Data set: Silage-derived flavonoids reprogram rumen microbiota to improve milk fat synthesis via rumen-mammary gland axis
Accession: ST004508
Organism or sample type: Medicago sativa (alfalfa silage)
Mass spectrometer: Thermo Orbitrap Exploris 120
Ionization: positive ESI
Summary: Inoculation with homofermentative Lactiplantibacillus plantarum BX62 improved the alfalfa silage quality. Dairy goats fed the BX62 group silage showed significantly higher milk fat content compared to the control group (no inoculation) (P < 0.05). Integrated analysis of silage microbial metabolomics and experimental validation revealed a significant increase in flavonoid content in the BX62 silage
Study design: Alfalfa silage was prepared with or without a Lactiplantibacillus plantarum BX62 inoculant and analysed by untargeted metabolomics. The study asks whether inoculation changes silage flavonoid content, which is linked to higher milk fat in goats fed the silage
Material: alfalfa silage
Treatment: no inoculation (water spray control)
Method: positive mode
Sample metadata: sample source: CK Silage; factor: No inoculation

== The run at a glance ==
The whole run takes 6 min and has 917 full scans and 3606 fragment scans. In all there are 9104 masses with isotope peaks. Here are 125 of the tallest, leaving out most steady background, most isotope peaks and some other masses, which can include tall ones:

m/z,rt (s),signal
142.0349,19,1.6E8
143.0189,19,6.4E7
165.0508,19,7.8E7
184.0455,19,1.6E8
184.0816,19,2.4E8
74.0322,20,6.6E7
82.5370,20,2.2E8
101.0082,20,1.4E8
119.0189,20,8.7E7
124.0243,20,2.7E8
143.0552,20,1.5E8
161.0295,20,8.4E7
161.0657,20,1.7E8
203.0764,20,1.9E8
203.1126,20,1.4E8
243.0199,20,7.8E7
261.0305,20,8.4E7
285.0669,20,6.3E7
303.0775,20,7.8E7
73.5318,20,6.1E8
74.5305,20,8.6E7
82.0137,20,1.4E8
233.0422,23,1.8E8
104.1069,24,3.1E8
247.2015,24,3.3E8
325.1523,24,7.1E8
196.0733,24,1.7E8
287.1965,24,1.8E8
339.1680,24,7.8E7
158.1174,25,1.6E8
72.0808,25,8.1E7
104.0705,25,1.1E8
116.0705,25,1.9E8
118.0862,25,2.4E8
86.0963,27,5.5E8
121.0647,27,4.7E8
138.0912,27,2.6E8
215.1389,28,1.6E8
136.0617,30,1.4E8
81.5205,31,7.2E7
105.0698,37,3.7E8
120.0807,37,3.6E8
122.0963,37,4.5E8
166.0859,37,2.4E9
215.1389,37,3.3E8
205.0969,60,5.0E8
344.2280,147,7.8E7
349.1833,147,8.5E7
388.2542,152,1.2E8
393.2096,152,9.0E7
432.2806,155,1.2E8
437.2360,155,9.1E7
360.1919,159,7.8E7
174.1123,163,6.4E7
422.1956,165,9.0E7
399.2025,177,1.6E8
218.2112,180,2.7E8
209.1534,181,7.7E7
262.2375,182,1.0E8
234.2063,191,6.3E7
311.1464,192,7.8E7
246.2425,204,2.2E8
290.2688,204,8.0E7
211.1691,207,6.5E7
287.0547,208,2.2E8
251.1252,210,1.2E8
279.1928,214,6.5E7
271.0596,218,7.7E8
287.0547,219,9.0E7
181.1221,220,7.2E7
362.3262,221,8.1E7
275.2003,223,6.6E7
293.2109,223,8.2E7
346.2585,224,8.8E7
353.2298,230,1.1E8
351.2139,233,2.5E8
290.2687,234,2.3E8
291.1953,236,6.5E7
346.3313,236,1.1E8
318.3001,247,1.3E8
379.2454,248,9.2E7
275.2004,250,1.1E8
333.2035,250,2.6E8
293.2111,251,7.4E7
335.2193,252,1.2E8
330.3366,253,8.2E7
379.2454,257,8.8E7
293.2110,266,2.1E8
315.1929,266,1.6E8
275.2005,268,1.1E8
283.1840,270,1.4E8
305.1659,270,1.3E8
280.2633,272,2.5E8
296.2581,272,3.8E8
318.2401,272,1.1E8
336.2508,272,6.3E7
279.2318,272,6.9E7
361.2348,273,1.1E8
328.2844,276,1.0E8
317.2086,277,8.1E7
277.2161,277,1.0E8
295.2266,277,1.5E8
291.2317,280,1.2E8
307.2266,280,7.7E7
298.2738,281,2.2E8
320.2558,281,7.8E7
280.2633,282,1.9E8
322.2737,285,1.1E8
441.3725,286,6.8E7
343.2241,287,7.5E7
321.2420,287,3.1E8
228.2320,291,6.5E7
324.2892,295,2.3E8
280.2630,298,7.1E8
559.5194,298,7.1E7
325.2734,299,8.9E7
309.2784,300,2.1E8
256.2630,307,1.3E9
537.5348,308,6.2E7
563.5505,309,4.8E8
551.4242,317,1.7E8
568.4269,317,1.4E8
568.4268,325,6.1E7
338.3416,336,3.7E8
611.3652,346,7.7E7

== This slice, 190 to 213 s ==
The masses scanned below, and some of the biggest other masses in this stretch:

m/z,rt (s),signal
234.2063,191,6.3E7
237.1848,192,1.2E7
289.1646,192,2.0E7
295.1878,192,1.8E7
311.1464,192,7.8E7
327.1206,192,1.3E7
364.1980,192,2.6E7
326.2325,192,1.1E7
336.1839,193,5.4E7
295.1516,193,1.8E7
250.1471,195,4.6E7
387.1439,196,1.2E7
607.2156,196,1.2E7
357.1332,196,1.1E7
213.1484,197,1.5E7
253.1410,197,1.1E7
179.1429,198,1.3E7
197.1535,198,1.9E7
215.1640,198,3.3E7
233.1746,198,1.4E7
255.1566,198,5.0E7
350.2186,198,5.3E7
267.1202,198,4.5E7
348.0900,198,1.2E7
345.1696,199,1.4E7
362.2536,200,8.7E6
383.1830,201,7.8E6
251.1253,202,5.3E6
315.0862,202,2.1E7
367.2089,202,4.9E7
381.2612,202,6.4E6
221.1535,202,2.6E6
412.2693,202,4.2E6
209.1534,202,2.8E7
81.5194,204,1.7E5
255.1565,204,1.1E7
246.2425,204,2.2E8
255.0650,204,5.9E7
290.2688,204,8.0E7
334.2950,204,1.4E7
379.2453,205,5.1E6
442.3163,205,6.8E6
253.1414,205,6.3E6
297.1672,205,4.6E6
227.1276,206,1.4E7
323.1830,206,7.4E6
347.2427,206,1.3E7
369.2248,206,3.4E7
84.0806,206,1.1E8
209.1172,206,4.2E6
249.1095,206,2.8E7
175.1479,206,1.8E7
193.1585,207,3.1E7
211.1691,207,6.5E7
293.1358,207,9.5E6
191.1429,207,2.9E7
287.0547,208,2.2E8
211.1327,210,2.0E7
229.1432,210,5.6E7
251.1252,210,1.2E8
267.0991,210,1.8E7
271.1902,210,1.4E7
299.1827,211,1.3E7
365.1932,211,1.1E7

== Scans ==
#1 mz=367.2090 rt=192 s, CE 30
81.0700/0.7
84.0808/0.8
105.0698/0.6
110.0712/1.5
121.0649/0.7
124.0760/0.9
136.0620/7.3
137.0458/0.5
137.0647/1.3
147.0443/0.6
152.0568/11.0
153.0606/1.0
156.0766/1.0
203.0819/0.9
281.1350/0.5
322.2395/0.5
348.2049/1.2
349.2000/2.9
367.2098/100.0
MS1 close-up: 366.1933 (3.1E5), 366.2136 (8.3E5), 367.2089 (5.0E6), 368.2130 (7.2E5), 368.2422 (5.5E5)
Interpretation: Ion formula C18H32NaO6+; adduct and structure open. This ion alone may not settle the call.

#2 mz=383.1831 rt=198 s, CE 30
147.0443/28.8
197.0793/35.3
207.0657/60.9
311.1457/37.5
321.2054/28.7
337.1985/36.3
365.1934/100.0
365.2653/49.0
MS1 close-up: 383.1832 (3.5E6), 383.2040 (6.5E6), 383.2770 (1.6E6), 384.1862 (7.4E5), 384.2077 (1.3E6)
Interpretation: Appears at about the same time as scan 1, and the two masses fit one molecule, C18H32O6, as [M+Na]+ there and [M+K]+ here. The ion is then C18H32KO6+.

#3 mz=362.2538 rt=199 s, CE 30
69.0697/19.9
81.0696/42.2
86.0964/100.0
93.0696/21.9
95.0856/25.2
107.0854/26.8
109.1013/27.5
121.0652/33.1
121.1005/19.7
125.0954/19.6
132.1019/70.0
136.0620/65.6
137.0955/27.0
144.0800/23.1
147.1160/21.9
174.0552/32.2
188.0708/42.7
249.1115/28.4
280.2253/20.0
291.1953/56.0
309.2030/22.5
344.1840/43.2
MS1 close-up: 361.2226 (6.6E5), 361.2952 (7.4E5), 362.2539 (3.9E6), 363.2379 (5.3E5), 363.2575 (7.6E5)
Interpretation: Comes out with scan 1, and the two masses fit one molecule, C18H32O6, as [M+Na]+ there and [M+NH4]+ here. That would make the ion C18H36NO6+.
Peaks: 291.1953 = C18H27O3+ | 147.1160 = C11H15+ | 137.0955 = C9H13O+ | 125.0954 = C8H13O+ | 121.1005 = C9H13+ | 121.0652 = C8H9O+ | 109.1013 = C8H13+ | 107.0854 = C8H11+ | 95.0856 = C7H11+ | 93.0696 = C7H9+ | 81.0696 = C6H9+ | 69.0697 = C5H9+

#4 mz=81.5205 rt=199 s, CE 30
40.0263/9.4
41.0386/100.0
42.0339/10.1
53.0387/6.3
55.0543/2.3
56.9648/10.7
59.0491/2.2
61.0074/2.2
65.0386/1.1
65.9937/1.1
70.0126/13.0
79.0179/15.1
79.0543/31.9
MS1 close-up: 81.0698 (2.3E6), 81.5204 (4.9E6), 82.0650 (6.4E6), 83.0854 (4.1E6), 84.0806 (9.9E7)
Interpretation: No formula scored well. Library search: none. The spectrum may be mixed.

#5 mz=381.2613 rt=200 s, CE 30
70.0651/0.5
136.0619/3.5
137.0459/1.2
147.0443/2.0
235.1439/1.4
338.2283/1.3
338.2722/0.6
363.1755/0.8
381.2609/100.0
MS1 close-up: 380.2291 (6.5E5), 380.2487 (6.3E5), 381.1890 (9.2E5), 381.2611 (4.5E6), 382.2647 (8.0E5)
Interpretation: Small ions: 137.0459 C5H5N4O+, 136.0619 C5H6N5+, 70.0651 C4H8N+. Often a marker: 136.0619 (protonated adenine), 70.0651 (proline immonium); isomers are possible. No formula scored well. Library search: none.

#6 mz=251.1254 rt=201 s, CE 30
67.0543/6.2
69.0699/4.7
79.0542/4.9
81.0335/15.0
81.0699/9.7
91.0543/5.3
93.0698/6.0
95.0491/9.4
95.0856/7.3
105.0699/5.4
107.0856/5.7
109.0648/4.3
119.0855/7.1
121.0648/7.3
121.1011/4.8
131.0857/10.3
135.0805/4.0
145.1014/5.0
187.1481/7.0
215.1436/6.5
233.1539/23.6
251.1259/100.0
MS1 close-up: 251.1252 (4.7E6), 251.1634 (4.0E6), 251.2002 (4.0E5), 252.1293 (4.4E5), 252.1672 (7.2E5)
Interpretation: Small ions: 121.1011 C9H13+, 109.0648 C7H9O+, 107.0856 C8H11+, 95.0856 C7H11+, 95.0491 C6H7O+, 93.0698 C7H9+, 81.0699 C6H9+, 81.0335 C5H5O+, 79.0542 C6H7+, 69.0699 C5H9+, 67.0543 C5H7+. No formula scored well. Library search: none. The spectrum may be mixed.

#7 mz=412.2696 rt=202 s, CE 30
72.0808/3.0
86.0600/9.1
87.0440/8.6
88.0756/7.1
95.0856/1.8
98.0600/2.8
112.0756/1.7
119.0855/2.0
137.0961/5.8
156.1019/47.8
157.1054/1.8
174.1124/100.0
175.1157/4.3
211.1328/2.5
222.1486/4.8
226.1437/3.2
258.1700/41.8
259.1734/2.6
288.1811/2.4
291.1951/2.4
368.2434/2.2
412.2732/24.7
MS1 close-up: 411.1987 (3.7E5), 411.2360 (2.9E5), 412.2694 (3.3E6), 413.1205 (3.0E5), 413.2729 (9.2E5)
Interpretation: Level 4: C22H37NO6 | [M+H]+.
Peaks: 412.2732 = C22H38NO6+ precursor | 258.1700 = C13H24NO4+ | 222.1486 = C13H20NO2+ | 174.1124 = C8H16NO3+ | 156.1019 = C8H14NO2+ | 137.0961 = C9H13O+ | 88.0756 = C4H10NO+ | 87.0440 = C4H7O2+ | 86.0600 = C4H8NO+

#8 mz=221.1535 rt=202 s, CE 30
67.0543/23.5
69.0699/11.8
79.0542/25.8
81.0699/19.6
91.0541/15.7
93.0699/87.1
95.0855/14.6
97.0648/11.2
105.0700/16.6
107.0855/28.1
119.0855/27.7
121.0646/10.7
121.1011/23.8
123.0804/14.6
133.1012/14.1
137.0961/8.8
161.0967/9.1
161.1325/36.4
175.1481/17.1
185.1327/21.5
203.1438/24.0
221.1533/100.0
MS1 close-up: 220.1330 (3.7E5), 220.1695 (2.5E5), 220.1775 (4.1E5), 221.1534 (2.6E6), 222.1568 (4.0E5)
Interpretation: Ion formula C14H21O2+; adduct and structure open. Confidence 1.00.
Peaks: 221.1533 = C14H21O2+ precursor | 203.1438 = C14H19O+ loss of H2O | 185.1327 = C14H17+ loss of 2 H2O | 175.1481 = C13H19+ loss of CH2O2 | 161.1325 = C12H17+ loss of C2H4O2 | 161.0967 = C11H13O+ loss of C3H8O | 137.0961 = C9H13O+ loss of C5H8O | 133.1012 = C10H13+ loss of C4H8O2 | 123.0804 = C8H11O+ loss of C6H10O | 121.1011 = C9H13+ | 121.0646 = C8H9O+ | 119.0855 = C9H11+ | 107.0855 = C8H11+ | 105.0700 = C8H9+ | 97.0648 = C6H9O+ | 95.0855 = C7H11+ | 93.0699 = C7H9+ | 91.0541 = C7H7+ | 81.0699 = C6H9+ | 79.0542 = C6H7+ | 69.0699 = C5H9+ | 67.0543 = C5H7+

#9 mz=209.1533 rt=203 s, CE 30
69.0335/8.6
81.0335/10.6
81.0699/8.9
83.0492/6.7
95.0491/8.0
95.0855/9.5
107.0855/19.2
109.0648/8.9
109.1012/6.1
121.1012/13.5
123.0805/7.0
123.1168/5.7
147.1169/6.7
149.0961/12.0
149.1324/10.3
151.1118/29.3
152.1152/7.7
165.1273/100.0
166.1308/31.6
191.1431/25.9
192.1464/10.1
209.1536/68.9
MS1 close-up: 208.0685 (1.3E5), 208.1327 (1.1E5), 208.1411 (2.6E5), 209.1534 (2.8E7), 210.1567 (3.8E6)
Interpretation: Ion formula C13H21O2+; adduct and structure open. Confidence 1.00.
Peaks: 209.1536 = C13H21O2+ precursor | 191.1431 = C13H19O+ loss of H2O | 165.1273 = C11H17O+ loss of C2H4O | 151.1118 = C10H15O+ loss of C3H6O | 149.1324 = C11H17+ loss of C2H4O2 | 149.0961 = C10H13O+ loss of C3H8O | 147.1169 = C11H15+ loss of C2H6O2 | 123.1168 = C9H15+ loss of C4H6O2 | 123.0805 = C8H11O+ loss of C5H10O | 121.1012 = C9H13+ loss of C4H8O2 | 109.1012 = C8H13+ | 109.0648 = C7H9O+ | 107.0855 = C8H11+ | 95.0855 = C7H11+ | 95.0491 = C6H7O+ | 83.0492 = C5H7O+ | 81.0699 = C6H9+ | 81.0335 = C5H5O+ | 69.0335 = C4H5O+

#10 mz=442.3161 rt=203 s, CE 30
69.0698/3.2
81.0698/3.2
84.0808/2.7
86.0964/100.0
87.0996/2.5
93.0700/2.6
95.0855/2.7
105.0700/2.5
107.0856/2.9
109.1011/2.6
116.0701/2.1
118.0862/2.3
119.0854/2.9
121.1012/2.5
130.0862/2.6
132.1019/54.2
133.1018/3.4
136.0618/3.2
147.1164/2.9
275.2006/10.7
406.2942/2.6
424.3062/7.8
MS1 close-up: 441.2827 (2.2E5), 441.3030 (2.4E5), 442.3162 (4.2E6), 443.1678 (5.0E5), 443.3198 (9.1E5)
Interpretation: Ion C24H44NO6+, likely [M+H]+ of C24H43NO6; structure open. Confidence 0.95. Class: Carboxylic acids and derivatives.
Peaks: 424.3062 = C24H42NO5+ loss of H2O | 132.1019 = C6H14NO2+ | 86.0964 = C5H12N+

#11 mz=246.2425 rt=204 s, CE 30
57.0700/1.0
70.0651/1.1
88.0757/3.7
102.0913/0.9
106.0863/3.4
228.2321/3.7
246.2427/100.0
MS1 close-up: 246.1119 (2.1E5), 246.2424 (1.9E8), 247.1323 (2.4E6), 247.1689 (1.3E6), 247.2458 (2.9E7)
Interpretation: Ion formula C14H32NO2+; adduct and structure open. Confidence 1.00.
Peaks: 246.2427 = C14H32NO2+ precursor | 228.2321 = C14H30NO+ loss of H2O | 57.0700 = C4H9+

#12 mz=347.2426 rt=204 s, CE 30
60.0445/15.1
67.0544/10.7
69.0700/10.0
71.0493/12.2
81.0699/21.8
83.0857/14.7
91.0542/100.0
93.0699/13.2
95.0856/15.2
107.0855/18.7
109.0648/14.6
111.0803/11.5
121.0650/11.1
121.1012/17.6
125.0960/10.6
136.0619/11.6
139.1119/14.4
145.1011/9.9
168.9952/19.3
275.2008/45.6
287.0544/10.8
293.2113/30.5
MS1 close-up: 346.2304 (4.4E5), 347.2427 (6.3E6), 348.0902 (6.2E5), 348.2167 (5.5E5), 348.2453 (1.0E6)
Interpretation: Ion C18H35O6+, likely [M+H]+ of C18H34O6; structure open. Confidence 0.96.
Peaks: 293.2113 = C18H29O3+ loss of 3 H2O | 275.2008 = C18H27O2+ | 145.1011 = C11H13+ | 139.1119 = C9H15O+ | 125.0960 = C8H13O+ | 121.1012 = C9H13+ | 121.0650 = C8H9O+ | 111.0803 = C7H11O+ | 109.0648 = C7H9O+ | 107.0855 = C8H11+ | 95.0856 = C7H11+ | 93.0699 = C7H9+ | 91.0542 = C7H7+ | 83.0857 = C6H11+ | 81.0699 = C6H9+ | 71.0493 = C4H7O+ | 69.0700 = C5H9+ | 67.0544 = C5H7+

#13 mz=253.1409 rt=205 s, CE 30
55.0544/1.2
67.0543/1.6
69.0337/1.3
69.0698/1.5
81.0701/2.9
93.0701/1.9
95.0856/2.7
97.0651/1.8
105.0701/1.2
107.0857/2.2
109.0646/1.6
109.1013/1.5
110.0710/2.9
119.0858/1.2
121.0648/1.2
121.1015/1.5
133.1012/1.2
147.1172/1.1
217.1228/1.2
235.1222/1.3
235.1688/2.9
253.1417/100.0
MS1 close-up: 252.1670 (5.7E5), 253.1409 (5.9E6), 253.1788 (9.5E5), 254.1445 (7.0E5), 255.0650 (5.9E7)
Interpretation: Small ions: 110.0710 C5H8N3+, 109.1013 C8H13+, 97.0651 C6H9O+, 95.0856 C7H11+, 81.0701 C6H9+, 69.0698 C5H9+, 69.0337 C4H5O+, 67.0543 C5H7+, 55.0544 C4H7+. Often a marker: 110.0710 (histidine immonium); isomers are possible. No formula scored well. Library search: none.

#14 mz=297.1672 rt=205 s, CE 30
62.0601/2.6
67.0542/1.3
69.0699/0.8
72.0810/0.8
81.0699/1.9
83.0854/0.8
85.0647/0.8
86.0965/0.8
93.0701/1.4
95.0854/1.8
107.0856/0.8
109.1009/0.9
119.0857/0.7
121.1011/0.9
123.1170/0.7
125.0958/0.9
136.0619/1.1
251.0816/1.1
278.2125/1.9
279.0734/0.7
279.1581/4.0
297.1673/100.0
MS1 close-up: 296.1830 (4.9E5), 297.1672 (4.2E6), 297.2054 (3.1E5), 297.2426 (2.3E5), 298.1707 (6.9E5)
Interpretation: Small ions: 136.0619 C5H6N5+, 125.0958 C8H13O+, 123.1170 C9H15+, 121.1011 C9H13+, 119.0857 C9H11+, 109.1009 C8H13+, 107.0856 C8H11+, 95.0854 C7H11+, 93.0701 C7H9+, 86.0965 C5H12N+, 85.0647 C5H9O+, 83.0854 C6H11+, 81.0699 C6H9+, 72.0810 C4H10N+, 69.0699 C5H9+, 67.0542 C5H7+, 62.0601 C2H8NO+. Often a marker: 136.0619 (protonated adenine), 86.0965 (leucine or isoleucine immonium); isomers are possible. No formula scored well. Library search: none.

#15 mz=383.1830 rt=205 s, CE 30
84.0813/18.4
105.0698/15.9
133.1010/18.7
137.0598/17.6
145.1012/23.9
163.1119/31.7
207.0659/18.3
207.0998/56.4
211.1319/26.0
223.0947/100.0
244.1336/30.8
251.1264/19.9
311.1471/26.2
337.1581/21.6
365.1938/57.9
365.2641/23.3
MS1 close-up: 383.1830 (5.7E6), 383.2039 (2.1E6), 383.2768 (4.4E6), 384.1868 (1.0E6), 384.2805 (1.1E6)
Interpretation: This mass peaks at the same time as that of scan 1, and the two masses fit one molecule, C18H32O6, as [M+Na]+ there and [M+K]+ here. Without that clue: Small ions: 163.1119 C11H15O+, 145.1012 C11H13+, 133.1010 C10H13+, 105.0698 C8H9+, 84.0813 C5H10N+. Often a marker: 84.0813 (lysine or pipecolate immonium); isomers are possible. No formula scored well. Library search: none. The spectrum may be mixed.

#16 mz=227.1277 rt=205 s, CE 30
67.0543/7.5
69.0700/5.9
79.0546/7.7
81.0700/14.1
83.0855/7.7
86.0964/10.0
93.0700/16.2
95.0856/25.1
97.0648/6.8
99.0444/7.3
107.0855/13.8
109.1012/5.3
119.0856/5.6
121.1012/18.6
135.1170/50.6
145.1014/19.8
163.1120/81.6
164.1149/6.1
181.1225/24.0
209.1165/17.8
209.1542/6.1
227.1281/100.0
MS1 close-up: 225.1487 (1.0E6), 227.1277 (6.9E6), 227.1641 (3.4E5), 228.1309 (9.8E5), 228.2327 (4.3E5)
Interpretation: Precursor loses H2O to 209.1165, CH2O2 to 181.1225, CH2O2 + H2O to 163.1120, C5H8O4 to 95.0856. Small ions: 163.1120 C11H15O+, 135.1170 C10H15+, 121.1012 C9H13+, 119.0856 C9H11+, 109.1012 C8H13+, 107.0855 C8H11+, 99.0444 C5H7O2+, 97.0648 C6H9O+, 95.0856 C7H11+, 93.0700 C7H9+, 86.0964 C5H12N+, 83.0855 C6H11+, 81.0700 C6H9+, 79.0546 C6H7+, 69.0700 C5H9+, 67.0543 C5H7+. No formula scored well. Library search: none.

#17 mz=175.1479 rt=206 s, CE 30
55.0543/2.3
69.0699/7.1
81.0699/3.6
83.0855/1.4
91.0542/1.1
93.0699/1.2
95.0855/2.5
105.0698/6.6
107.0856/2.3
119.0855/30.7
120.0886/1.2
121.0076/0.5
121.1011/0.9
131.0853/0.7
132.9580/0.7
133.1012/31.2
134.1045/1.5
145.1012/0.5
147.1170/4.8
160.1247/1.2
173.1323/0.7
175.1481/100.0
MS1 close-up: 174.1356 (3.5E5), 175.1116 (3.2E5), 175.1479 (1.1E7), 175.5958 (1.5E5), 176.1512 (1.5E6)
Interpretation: Ion formula C13H19+; adduct and structure open. Confidence 1.00.
Structure candidates for C13H20O [M+H-H2O]+, most likely first: 2,5,5-trimethyl-1,3,6,7-tetrahydronaphthalen-2-ol, CC1(O)CC=C2C(=CCCC2(C)C)C1: 12% | CC1=CC2=CC(O)CC(C)(C)C2CC1 (in silico): 3% | other: 85%
Peaks: 175.1481 = C13H19+ precursor | 147.1170 = C11H15+ loss of C2H4 | 133.1012 = C10H13+ loss of C3H6 | 119.0855 = C9H11+ loss of C4H8 | 107.0856 = C8H11+ loss of C5H8 | 105.0698 = C8H9+ loss of C5H10 | 95.0855 = C7H11+ loss of C6H8 | 83.0855 = C6H11+ loss of C7H8 | 81.0699 = C6H9+ loss of C7H10 | 69.0699 = C5H9+ | 55.0543 = C4H7+

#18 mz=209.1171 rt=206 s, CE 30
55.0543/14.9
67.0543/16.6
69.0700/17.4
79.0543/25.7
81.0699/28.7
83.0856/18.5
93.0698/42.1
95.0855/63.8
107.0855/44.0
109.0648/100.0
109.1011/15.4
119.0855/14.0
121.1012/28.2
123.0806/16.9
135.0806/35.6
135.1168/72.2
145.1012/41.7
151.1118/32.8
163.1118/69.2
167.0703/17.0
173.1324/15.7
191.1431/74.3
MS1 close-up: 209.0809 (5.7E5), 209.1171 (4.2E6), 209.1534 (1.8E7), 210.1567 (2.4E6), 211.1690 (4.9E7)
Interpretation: Ion formula C12H17O3+; adduct and structure open. Confidence 0.99.
Peaks: 167.0703 = C9H11O3+ loss of C3H6 | 163.1118 = C11H15O+ loss of CH2O2 | 151.1118 = C10H15O+ loss of C2H2O2 | 145.1012 = C11H13+ loss of CH2O2 + H2O | 135.1168 = C10H15+ loss of C2H2O3 | 135.0806 = C9H11O+ loss of C3H6O2 | 123.0806 = C8H11O+ loss of C4H6O2 | 121.1012 = C9H13+ loss of C3H4O3 | 119.0855 = C9H11+ loss of C3H6O3 | 109.1011 = C8H13+ | 109.0648 = C7H9O+ | 107.0855 = C8H11+ | 95.0855 = C7H11+ | 93.0698 = C7H9+ | 83.0856 = C6H11+ | 81.0699 = C6H9+ | 79.0543 = C6H7+ | 69.0700 = C5H9+ | 67.0543 = C5H7+ | 55.0543 = C4H7+

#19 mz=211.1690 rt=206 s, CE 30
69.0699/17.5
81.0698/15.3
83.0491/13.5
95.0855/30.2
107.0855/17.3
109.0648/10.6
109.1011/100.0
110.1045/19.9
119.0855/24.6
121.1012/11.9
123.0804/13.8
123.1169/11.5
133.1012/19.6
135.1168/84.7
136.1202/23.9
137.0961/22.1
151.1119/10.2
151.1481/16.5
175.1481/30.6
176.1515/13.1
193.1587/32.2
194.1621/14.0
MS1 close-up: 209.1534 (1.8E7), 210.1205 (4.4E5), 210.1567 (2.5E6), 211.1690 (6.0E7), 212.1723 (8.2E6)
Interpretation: Ion formula C13H23O2+; adduct and structure open. Confidence 1.00.
Peaks: 193.1587 = C13H21O+ loss of H2O | 175.1481 = C13H19+ loss of 2 H2O | 151.1481 = C11H19+ loss of C2H4O2 | 151.1119 = C10H15O+ loss of C3H8O | 137.0961 = C9H13O+ loss of C4H10O | 135.1168 = C10H15+ loss of C3H8O2 | 133.1012 = C10H13+ | 123.1169 = C9H15+ loss of C4H8O2 | 123.0804 = C8H11O+ loss of C5H12O | 121.1012 = C9H13+ loss of C4H10O2 | 109.1011 = C8H13+ | 109.0648 = C7H9O+ | 107.0855 = C8H11+ | 95.0855 = C7H11+ | 83.0491 = C5H7O+ | 81.0698 = C6H9+ | 69.0699 = C5H9+

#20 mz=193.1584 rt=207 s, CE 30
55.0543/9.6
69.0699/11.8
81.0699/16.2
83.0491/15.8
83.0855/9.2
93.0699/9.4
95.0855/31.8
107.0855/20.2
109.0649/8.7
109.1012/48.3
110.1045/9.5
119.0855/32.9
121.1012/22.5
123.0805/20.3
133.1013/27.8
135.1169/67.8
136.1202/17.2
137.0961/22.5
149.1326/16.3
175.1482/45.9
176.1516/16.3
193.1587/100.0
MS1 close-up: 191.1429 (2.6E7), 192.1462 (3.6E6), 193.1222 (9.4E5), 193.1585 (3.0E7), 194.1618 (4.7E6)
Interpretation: Elutes with scan 19, and together they fit one molecule, C13H22O2, as [M+H]+ there and [M+H-H2O]+ here. So this ion is probably C13H21O+.
Peaks: 193.1587 = C13H21O+ precursor | 175.1482 = C13H19+ loss of H2O | 149.1326 = C11H17+ loss of C2H4O | 137.0961 = C9H13O+ loss of C4H8 | 135.1169 = C10H15+ loss of C3H6O | 133.1013 = C10H13+ loss of C3H8O | 123.0805 = C8H11O+ loss of C5H10 | 121.1012 = C9H13+ loss of C4H8O | 119.0855 = C9H11+ loss of C4H10O | 109.1012 = C8H13+ loss of C5H8O | 109.0649 = C7H9O+ loss of C6H12 | 107.0855 = C8H11+ loss of C5H10O | 95.0855 = C7H11+ loss of C6H10O | 93.0699 = C7H9+ | 83.0855 = C6H11+ | 83.0491 = C5H7O+ | 81.0699 = C6H9+ | 69.0699 = C5H9+ | 55.0543 = C4H7+

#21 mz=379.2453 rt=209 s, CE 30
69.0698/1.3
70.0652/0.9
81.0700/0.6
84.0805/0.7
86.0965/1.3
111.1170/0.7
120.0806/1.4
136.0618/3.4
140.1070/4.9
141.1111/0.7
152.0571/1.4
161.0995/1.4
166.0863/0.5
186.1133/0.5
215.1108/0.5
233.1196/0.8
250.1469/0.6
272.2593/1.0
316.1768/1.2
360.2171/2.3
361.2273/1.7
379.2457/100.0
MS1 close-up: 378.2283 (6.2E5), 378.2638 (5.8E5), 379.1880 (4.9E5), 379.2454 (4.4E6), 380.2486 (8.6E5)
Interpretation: Small ions: 140.1070 C8H14NO+, 136.0618 C5H6N5+, 120.0806 C8H10N+, 111.1170 C8H15+, 86.0965 C5H12N+, 84.0805 C5H10N+, 81.0700 C6H9+, 70.0652 C4H8N+, 69.0698 C5H9+. Often a marker: 136.0618 (protonated adenine), 120.0806 (phenylalanine immonium), 86.0965 (leucine or isoleucine immonium); isomers are possible. No formula scored well. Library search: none.

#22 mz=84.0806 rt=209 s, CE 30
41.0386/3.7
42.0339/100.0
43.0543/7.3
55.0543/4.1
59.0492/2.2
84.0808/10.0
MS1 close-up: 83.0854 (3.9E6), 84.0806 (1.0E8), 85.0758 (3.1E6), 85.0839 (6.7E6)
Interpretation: Ion C5H10N+, likely [M+H]+ of C5H9N; structure open. Confidence 0.89. Class: Organonitrogen compounds.
Structure candidates for C5H9N [M+H]+, most likely first: Isovaleronitrile, CC(C)CC#N: 32% | other: 68%
Peaks: 84.0808 = C5H10N+ precursor | 55.0543 = C4H7+ loss of CH3N | 43.0543 = C3H7+ loss of C2H3N | 42.0339 = C2H4N+ loss of C3H6

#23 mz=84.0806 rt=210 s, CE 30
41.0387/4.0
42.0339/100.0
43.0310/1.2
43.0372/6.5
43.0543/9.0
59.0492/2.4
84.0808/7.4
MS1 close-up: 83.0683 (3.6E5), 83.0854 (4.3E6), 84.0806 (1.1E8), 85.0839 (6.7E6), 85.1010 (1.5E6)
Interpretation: Ion C5H10N+, likely [M+H]+ of C5H9N; structure open. Confidence 0.88. Class: Organonitrogen compounds.
Structure candidates for C5H9N [M+H]+, most likely first: Isovaleronitrile, CC(C)CC#N: 32% | other: 68%
Peaks: 84.0808 = C5H10N+ precursor | 43.0543 = C3H7+ loss of C2H3N | 42.0339 = C2H4N+ loss of C3H6 | 41.0387 = C3H5+ loss of C2H5N

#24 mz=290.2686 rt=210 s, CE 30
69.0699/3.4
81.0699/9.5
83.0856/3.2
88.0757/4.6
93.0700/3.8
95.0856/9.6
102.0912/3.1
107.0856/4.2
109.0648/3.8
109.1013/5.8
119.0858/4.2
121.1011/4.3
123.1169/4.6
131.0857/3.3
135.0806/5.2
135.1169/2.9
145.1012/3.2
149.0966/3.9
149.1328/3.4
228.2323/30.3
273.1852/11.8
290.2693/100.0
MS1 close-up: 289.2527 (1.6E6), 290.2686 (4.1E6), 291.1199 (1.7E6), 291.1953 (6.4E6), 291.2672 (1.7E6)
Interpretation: Ion C16H36NO3+, likely [M+H]+ of C16H35NO3; structure open. Confidence 0.70.
Structure candidates for C16H35NO3 [M+H]+, most likely first: 2-[decyl-[2-(2-hydroxyethoxy)ethyl]amino]ethanol, CCCCCCCCCCN(CCO)CCOCCO: 49% | other: 51%
Peaks: 290.2693 = C16H36NO3+ precursor | 228.2323 = C14H30NO+ loss of C2H6O2 | 149.1328 = C11H17+ | 135.1169 = C10H15+ | 123.1169 = C9H15+ | 121.1011 = C9H13+ | 119.0858 = C9H11+ | 109.1013 = C8H13+ | 109.0648 = C7H9O+ | 107.0856 = C8H11+ | 102.0912 = C5H12NO+ | 95.0856 = C7H11+ | 93.0700 = C7H9+ | 88.0757 = C4H10NO+ | 83.0856 = C6H11+ | 81.0699 = C6H9+ | 69.0699 = C5H9+

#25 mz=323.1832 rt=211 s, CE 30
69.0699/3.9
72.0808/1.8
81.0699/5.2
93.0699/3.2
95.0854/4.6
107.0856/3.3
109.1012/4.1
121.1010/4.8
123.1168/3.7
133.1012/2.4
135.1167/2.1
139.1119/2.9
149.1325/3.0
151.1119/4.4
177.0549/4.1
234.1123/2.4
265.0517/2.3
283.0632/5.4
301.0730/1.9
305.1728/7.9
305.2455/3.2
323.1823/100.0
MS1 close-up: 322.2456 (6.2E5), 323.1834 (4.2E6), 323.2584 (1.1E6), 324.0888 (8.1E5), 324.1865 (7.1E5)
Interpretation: Ion C16H28NaO5+, likely [M+Na]+ of C16H28O5; structure open. Confidence 0.76.
Peaks: 323.1823 = C16H28NaO5+ precursor | 305.1728 = C16H26NaO4+ loss of H2O | 151.1119 = C10H15O+ | 149.1325 = C11H17+ | 139.1119 = C9H15O+ | 135.1167 = C10H15+ | 133.1012 = C10H13+ | 123.1168 = C9H15+ | 121.1010 = C9H13+ | 109.1012 = C8H13+ | 107.0856 = C8H11+ | 95.0854 = C7H11+ | 93.0699 = C7H9+ | 81.0699 = C6H9+ | 69.0699 = C5H9+

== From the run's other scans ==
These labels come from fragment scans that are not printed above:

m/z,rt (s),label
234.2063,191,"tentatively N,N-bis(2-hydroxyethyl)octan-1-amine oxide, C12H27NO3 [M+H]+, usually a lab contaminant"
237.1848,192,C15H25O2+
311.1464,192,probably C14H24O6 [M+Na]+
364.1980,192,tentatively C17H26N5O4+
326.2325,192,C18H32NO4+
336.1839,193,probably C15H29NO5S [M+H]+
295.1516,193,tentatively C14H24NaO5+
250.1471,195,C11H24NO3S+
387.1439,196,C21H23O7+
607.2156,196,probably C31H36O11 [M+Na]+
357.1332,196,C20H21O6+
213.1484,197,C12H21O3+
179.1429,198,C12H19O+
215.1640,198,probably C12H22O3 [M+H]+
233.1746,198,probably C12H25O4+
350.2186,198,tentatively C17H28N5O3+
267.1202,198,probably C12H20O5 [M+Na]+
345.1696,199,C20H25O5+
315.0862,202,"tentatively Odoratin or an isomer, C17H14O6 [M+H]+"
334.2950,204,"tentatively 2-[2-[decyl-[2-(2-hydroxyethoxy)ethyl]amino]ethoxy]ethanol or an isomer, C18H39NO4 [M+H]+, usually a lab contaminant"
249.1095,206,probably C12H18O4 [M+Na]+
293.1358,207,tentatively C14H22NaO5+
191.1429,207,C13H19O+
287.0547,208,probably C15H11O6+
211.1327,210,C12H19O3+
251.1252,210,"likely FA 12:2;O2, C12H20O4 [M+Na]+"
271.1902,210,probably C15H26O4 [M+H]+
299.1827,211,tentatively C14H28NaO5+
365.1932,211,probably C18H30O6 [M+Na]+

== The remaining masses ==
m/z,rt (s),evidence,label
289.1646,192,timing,probably [M+H]+ of the molecule that gives 311.1464 (C14H24O6)
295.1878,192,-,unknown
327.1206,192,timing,probably [M+K]+ of the molecule that gives 311.1464 (C14H24O6)
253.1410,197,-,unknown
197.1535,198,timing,probably [M+H-2H2O]+ of the molecule that gives 233.1746 (C12H24O4)
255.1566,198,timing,probably [M+Na]+ of the molecule that gives 233.1746 (C12H24O4)
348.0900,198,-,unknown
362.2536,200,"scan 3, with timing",probably [M+NH4]+ of the molecule that gives 367.2089 (C18H32O6)
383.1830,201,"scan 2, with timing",probably [M+K]+ of the molecule that gives 367.2089 (C18H32O6)
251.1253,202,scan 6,unknown
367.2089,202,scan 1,"probably C18H32NaO6+, which with 362.2536 and 383.1830 fits [M+Na]+ of C18H32O6"
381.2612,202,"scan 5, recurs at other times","unknown (perhaps background, or a peak's tail)"
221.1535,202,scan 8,C14H21O2+
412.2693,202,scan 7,probably C22H37NO6 [M+H]+
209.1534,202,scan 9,C13H21O2+
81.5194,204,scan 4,unknown
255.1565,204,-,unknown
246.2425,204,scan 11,C14H32NO2+
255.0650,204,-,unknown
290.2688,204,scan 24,probably C16H35NO3 [M+H]+
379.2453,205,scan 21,unknown
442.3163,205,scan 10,probably C24H43NO6 [M+H]+
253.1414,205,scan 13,unknown
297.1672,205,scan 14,unknown
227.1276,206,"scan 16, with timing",probably [M+H]+ of the molecule that gives 249.1095 (C12H18O4)
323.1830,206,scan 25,probably C16H28O5 [M+Na]+
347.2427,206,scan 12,probably C18H34O6 [M+H]+
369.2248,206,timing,probably [M+Na]+ of the molecule that gives 347.2427 (C18H34O6)
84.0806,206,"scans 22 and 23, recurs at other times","probably C5H9N [M+H]+ (perhaps background, or a peak's tail)"
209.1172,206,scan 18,C12H17O3+
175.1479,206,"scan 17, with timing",probably [M+H-2H2O]+ of the molecule that gives 211.1691 (C13H22O2)
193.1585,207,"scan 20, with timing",probably [M+H-H2O]+ of the molecule that gives 211.1691 (C13H22O2)
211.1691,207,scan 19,"C13H23O2+, which with 193.1585 and 175.1479 fits [M+H]+ of C13H22O2"
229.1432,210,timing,probably [M+H]+ of the molecule that gives 251.1252 (likely FA 12:2;O2)
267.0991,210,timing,probably [M+K]+ of the molecule that gives 251.1252 (likely FA 12:2;O2)

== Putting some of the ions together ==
- At 192 s, 3 masses probably come from one molecule, C14H24O6: 311.1464 [M+Na]+, 289.1646 [M+H]+ and 327.1206 [M+K]+.
- At 198 s, 3 masses probably come from one molecule, C12H24O4: 233.1746 [M+H]+, 255.1566 [M+Na]+ and 197.1535 [M+H-2H2O]+.
- At 202 s, 3 masses probably come from one molecule, C18H32O6: 367.2089 [M+Na]+, 362.2536 [M+NH4]+ and 383.1830 [M+K]+.
- At 206 s, 2 masses probably come from one molecule, C18H34O6: 347.2427 [M+H]+ and 369.2248 [M+Na]+.
- At 206 s, 2 masses probably come from one molecule, C12H18O4: 249.1095 [M+Na]+ and 227.1276 [M+H]+.
- At 207 s, 3 masses probably come from one molecule, C13H22O2: 211.1691 [M+H]+, 193.1585 [M+H-H2O]+ and 175.1479 [M+H-2H2O]+.
- At 210 s, 3 masses probably come from one molecule, likely FA 12:2;O2 (C12H20O4): 251.1252 [M+Na]+, 229.1432 [M+H]+ and 267.0991 [M+K]+.